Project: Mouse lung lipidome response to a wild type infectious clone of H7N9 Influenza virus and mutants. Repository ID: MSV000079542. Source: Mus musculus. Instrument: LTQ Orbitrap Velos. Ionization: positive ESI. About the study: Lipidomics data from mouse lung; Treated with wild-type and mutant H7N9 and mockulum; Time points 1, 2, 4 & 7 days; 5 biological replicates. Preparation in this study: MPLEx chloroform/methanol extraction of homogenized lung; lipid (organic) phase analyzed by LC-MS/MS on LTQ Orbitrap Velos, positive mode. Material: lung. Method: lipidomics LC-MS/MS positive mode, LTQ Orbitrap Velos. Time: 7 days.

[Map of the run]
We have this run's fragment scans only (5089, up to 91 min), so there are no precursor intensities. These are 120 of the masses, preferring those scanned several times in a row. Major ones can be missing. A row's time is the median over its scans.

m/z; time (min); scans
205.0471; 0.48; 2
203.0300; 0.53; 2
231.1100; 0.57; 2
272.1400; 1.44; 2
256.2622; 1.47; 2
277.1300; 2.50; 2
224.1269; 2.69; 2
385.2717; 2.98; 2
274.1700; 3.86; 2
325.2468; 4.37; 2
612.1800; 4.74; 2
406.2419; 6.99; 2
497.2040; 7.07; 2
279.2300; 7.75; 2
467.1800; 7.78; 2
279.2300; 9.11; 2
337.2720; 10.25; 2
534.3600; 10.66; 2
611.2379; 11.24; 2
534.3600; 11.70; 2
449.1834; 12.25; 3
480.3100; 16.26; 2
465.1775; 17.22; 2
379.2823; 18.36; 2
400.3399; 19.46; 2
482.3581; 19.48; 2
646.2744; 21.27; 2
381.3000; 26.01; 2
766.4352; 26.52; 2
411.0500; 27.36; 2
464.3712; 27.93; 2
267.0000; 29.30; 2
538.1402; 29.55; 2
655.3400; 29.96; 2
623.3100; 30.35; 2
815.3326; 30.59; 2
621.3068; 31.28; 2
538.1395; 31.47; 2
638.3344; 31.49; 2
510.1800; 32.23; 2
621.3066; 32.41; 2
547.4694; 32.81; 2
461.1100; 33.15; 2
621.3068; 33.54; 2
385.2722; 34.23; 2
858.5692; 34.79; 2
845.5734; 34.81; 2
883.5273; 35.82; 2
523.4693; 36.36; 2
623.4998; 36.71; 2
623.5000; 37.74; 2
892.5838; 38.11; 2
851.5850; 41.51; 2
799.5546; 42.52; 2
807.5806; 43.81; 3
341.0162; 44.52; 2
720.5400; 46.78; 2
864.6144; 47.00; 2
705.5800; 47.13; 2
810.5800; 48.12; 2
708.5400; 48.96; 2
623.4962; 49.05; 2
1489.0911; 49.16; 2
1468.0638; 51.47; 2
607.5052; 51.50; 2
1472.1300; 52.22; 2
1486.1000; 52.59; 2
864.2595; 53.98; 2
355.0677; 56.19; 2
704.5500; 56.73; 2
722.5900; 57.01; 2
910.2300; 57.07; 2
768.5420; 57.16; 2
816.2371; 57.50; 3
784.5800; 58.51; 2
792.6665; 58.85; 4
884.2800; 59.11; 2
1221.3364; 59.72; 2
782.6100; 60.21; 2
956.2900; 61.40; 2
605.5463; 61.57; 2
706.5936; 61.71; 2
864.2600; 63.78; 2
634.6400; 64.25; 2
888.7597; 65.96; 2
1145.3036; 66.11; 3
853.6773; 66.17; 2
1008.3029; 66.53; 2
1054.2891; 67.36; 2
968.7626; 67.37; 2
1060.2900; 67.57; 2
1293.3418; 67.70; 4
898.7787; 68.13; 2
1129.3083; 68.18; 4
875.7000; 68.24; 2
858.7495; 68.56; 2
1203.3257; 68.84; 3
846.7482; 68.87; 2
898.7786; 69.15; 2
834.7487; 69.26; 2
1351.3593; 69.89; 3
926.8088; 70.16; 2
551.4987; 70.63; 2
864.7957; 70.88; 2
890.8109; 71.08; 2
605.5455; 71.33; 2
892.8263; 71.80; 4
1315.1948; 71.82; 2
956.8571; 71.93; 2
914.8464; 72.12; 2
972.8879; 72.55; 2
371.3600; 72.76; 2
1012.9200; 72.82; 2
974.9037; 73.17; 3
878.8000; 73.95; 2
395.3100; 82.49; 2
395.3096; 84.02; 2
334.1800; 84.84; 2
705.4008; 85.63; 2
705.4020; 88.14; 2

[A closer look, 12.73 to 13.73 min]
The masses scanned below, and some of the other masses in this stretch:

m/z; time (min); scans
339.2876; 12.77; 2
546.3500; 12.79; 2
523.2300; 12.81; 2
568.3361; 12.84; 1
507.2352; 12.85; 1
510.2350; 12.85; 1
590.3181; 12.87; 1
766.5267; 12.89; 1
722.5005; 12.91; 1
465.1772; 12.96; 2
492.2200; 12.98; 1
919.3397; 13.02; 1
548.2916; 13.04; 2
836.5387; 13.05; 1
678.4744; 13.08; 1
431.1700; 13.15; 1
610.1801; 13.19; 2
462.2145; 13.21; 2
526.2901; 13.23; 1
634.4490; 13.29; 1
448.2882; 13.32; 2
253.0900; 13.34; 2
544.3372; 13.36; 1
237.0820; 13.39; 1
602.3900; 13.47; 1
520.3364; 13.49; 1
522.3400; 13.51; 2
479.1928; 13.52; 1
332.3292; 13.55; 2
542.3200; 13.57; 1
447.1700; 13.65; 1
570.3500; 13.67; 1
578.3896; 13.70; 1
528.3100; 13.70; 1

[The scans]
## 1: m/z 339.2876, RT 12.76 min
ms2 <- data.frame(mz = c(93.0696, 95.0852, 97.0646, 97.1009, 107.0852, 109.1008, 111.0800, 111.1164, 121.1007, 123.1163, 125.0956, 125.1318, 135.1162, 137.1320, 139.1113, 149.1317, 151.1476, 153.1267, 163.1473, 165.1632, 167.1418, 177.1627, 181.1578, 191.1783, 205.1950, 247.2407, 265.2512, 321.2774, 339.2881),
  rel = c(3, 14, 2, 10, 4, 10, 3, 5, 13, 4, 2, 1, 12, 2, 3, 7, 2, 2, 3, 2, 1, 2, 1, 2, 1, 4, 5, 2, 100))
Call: Mass differences fit H2O to 321.2774. Fragment formulas: 135.1162 C10H15+, 121.1007 C9H13+, 95.0852 C7H11+. Likely formula C21H40O4 ([M+H-H2O]+, ion C21H39O3+).

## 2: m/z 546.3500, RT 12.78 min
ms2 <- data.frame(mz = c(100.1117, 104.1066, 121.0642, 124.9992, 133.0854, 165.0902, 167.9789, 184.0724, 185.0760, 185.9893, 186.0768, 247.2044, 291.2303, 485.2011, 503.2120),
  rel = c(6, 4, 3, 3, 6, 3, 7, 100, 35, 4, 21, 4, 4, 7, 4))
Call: Fragments: 184.0724 C5H15NO4P+, 100.1117 C6H14N+. LPC 20:3, C28H52NO7P, [M+H]+; lysophosphatidylcholine by its class-specific fragments. The chain is known only by its carbons and double bonds.

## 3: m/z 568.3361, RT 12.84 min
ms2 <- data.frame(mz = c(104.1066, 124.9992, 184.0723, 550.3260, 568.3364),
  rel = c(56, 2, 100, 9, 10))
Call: Fragments are those of a lysophosphatidylcholine. Mass fits LPC 22:6, C30H50NO7P, as [M+H]+.

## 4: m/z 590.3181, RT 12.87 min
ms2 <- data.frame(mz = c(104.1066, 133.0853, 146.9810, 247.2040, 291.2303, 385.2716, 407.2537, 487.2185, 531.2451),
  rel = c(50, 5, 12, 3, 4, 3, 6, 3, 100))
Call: Comes out with scan 3, and together they fit one molecule, C30H50NO7P, as [M+H]+ there and [M+Na]+ here. Mass differences fit C3H9N to 531.2451. Assigned ions: 531.2451 C27H41NaO7P+, 146.9810 C2H5NaO4P+, 104.1066 C5H14NO+. Likely the lipid LPC 22:6 (C30H50NO7P, [M+Na]+).

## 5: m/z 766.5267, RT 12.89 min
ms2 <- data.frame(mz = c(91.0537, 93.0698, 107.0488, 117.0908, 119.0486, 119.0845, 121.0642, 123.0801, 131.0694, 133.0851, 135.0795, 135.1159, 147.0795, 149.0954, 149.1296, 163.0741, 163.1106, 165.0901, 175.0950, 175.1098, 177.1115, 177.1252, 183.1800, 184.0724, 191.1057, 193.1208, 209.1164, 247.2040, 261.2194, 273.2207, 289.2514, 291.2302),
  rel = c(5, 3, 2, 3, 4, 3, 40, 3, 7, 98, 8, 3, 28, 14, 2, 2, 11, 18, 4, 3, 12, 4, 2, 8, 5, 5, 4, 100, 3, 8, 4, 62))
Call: [M+NH4]+ of C39H72O13; a weak lead is CCCCCCCCCc1ccc(OCCOCCOCCOCCOCCOCCOCCOCCOCCOCCOCCOCCO)cc1 or something close to it. Class: Phenol ethers.
Structure candidates for C39H72O13 [M+NH4]+, most likely first: 28% CCCCCCCCCc1ccc(OCCOCCOCCOCCOCCOCCOCCOCCOCCOCCOCCOCCO)cc1 | 4% CCC(C)CCC(CC)c1ccc(OCCOCCOCCOCCOCCOCCOCCOCCOCCOCCOCCOCCO)cc1 | 3% CCCCCCC(C)(C)c1ccc(OCCOCCOCCOCCOCCOCCOCCOCCOCCOCCOCCOCCO)cc1 | 65% something else

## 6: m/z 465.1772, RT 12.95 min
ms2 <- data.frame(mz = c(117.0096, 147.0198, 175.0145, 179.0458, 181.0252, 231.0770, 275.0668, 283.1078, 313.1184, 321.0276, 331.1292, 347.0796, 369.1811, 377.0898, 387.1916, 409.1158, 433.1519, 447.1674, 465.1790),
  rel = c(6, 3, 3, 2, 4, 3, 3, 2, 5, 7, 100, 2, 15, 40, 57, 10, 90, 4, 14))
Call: Mass differences fit CH4O to 433.1519, C4H8 to 409.1158. Tentative formulas, best first: C20H35O8P2+ 0.64. If right, neutral C20H34O8P2, [M+H]+. If C20H35O8P2+: peaks explained: 433.1519 C19H31O7P2+, 377.0898 C15H23O7P2+, 369.1811 C19H30O5P+.

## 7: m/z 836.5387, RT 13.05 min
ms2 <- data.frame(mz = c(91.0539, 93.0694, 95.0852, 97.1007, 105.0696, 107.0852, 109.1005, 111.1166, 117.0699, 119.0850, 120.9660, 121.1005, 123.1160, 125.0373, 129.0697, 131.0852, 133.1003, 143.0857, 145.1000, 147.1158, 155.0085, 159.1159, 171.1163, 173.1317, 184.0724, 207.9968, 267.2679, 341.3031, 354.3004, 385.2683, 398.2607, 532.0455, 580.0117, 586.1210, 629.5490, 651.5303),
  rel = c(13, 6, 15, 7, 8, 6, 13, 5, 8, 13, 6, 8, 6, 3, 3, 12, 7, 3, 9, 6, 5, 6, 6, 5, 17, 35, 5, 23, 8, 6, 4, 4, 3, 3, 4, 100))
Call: PS 40:6, C46H78NO10P, [M+H]+; phosphatidylserine by its class-specific fragments.

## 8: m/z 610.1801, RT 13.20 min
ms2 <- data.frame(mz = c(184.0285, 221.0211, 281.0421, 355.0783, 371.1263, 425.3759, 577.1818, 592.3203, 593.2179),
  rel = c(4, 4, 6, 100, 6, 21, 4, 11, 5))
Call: Reads as siloxane background ion. A better scan would help confirm this.

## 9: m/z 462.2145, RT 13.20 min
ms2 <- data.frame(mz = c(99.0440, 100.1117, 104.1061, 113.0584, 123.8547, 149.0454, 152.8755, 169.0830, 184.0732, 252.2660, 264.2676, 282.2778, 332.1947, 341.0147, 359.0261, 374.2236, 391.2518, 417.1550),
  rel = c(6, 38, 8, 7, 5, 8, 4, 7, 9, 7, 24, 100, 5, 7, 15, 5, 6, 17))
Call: By mass alone: 104.1061 C5H14NO+, 100.1117 C6H14N+, 99.0440 C5H7O2+.

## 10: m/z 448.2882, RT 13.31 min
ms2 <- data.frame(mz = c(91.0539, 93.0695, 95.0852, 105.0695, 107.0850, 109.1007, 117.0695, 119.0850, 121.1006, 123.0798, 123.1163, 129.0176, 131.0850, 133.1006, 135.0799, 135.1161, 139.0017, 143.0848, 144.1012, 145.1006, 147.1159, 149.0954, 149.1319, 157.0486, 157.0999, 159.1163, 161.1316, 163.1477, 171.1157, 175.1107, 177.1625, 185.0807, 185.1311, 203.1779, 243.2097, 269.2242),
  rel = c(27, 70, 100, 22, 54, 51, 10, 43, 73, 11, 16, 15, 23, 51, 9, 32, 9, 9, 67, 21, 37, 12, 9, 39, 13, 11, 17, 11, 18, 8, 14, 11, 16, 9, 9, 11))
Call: Tentative composition C22H42NO8+.

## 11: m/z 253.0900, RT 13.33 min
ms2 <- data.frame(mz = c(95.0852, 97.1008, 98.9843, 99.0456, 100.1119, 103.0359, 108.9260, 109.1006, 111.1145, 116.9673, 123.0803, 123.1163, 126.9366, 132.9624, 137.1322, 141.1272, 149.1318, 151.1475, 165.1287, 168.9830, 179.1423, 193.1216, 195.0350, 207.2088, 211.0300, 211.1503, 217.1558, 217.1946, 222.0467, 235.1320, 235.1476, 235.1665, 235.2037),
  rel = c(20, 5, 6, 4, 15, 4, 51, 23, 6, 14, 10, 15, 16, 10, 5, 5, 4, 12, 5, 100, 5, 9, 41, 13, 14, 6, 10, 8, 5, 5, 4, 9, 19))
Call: By mass alone: 123.1163 C9H15+, 123.0803 C8H11O+, 109.1006 C8H13+, 97.1008 C7H13+, 95.0852 C7H11+.

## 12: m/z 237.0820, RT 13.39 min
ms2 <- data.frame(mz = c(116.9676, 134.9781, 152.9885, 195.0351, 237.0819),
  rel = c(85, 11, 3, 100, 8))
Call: Reads as inorganic or metal-containing ion.

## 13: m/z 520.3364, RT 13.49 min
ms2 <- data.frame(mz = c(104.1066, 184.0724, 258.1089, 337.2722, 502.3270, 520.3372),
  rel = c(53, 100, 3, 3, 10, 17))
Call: lysophosphatidylcholine; LPC 18:2; C26H50NO7P; [M+H]+.

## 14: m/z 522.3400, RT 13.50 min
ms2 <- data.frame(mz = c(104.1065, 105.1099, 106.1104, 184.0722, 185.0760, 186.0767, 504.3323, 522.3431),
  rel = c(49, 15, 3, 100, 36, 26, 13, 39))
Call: Mass differences fit H2O to 504.3323. Tentative composition C26H51NO7P+. The selected precursor is its M+2 isotope peak.

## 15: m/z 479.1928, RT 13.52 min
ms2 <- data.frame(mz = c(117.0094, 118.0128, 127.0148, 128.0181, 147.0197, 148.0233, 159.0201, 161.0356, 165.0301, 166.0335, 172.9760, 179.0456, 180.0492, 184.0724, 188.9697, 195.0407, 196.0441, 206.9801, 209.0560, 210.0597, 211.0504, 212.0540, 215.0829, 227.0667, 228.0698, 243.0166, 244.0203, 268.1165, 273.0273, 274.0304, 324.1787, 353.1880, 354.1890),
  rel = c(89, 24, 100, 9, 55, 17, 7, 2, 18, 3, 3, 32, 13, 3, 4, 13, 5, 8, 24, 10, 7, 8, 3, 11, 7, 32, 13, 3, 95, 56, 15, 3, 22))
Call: Likely formula C21H36O8P2 ([M+H]+, ion C21H37O8P2+). A better scan would help confirm this.
Structure candidates for C21H36O8P2 [M+H]+, most likely first: 10% COP(=O)(OC)OCC1(CO)COP(Oc2ccc(C(C)(C)C)cc2C(C)(C)C)OC1 (in silico) | 90% something else

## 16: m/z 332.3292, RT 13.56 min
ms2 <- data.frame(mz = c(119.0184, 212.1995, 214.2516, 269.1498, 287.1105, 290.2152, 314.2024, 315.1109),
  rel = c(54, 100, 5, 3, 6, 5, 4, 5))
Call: Ion formula C23H42N+; adduct and structure open. A better scan would help confirm this. Some main peaks are unassigned, so the spectrum may be mixed.

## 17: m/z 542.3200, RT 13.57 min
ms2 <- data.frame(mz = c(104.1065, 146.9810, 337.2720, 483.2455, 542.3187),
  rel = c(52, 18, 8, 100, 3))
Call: Appears at about the same time as scan 13, and the two masses fit one molecule, C26H50NO7P, as [M+H]+ there and [M+Na]+ here. That would make the ion C26H50NNaO7P+.

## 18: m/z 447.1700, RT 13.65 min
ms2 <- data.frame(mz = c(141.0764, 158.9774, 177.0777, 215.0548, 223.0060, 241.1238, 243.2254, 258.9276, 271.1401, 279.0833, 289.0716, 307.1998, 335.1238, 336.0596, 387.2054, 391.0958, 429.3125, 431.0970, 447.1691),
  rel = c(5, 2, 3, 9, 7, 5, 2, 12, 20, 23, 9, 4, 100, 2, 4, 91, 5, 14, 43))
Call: Mass differences fit C6H8O6 to 271.1401. By mass alone: 141.0764 C5H9N4O+.

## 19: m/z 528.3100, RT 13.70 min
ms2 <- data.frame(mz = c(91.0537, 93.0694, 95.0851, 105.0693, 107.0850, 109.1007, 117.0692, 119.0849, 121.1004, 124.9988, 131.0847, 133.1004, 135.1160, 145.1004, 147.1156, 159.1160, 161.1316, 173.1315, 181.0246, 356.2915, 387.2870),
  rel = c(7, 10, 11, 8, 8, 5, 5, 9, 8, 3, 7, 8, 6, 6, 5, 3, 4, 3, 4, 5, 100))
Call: By mass alone: 121.1004 C9H13+, 119.0849 C9H11+, 107.0850 C8H11+, 95.0851 C7H11+, 93.0694 C7H9+. Tentative formulas, best first: C31H46NO4S+ 0.17; C25H47NNaO9+ 0.13.

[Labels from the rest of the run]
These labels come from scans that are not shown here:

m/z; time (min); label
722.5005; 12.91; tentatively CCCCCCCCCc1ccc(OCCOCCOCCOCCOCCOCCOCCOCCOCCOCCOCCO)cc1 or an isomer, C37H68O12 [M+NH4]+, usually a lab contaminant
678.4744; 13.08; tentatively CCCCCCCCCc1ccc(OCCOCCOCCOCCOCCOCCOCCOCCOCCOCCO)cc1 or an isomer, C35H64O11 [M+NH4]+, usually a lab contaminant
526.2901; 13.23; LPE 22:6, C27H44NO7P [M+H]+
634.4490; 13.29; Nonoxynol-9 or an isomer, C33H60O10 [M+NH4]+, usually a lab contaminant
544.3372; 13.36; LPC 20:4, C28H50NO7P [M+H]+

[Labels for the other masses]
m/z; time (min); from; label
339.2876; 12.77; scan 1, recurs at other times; probably C21H40O4 [M+H-H2O]+ (perhaps background, or a peak's tail)
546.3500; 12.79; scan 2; LPC 20:3, C28H52NO7P [M+H]+
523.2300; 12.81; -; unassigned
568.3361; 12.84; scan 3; LPC 22:6, C30H50NO7P [M+H]+
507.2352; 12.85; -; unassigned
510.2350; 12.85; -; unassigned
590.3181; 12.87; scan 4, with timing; probably [M+Na]+ of the molecule that gives 568.3361 (LPC 22:6)
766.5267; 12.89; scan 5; tentatively CCCCCCCCCc1ccc(OCCOCCOCCOCCOCCOCCOCCOCCOCCOCCOCCOCCO)cc1 or an isomer, C39H72O13 [M+NH4]+, usually a lab contaminant
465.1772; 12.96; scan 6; unassigned
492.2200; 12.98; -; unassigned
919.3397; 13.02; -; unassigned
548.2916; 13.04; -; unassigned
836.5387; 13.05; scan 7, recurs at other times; PS 40:6, C46H78NO10P [M+H]+ (perhaps background, or a peak's tail)
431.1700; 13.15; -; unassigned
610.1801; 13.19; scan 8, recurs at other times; probably a siloxane background ion (perhaps background, or a peak's tail)
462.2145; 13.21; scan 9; unassigned
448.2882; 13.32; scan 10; tentatively C22H42NO8+
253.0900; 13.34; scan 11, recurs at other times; unassigned (perhaps background, or a peak's tail)
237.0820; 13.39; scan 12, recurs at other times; probably an inorganic or metal-containing ion (perhaps background, or a peak's tail)
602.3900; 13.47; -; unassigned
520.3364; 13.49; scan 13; LPC 18:2, C26H50NO7P [M+H]+
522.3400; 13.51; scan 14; perhaps an isotope peak of C26H51NO7P+
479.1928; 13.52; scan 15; probably C21H36O8P2 [M+H]+
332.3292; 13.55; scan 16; probably C23H42N+ (the spectrum may be mixed)
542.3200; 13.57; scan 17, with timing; probably [M+Na]+ of the molecule that gives 520.3364 (LPC 18:2)
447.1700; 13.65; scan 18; unassigned
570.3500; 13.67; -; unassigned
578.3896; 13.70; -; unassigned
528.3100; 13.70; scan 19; unassigned

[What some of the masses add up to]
- At 12.84 min, 2 masses probably come from one molecule, LPC 22:6 (C30H50NO7P): 568.3361 [M+H]+ and 590.3181 [M+Na]+.
- At 13.49 min, 2 masses probably come from one molecule, LPC 18:2 (C26H50NO7P): 520.3364 [M+H]+ and 542.3200 [M+Na]+.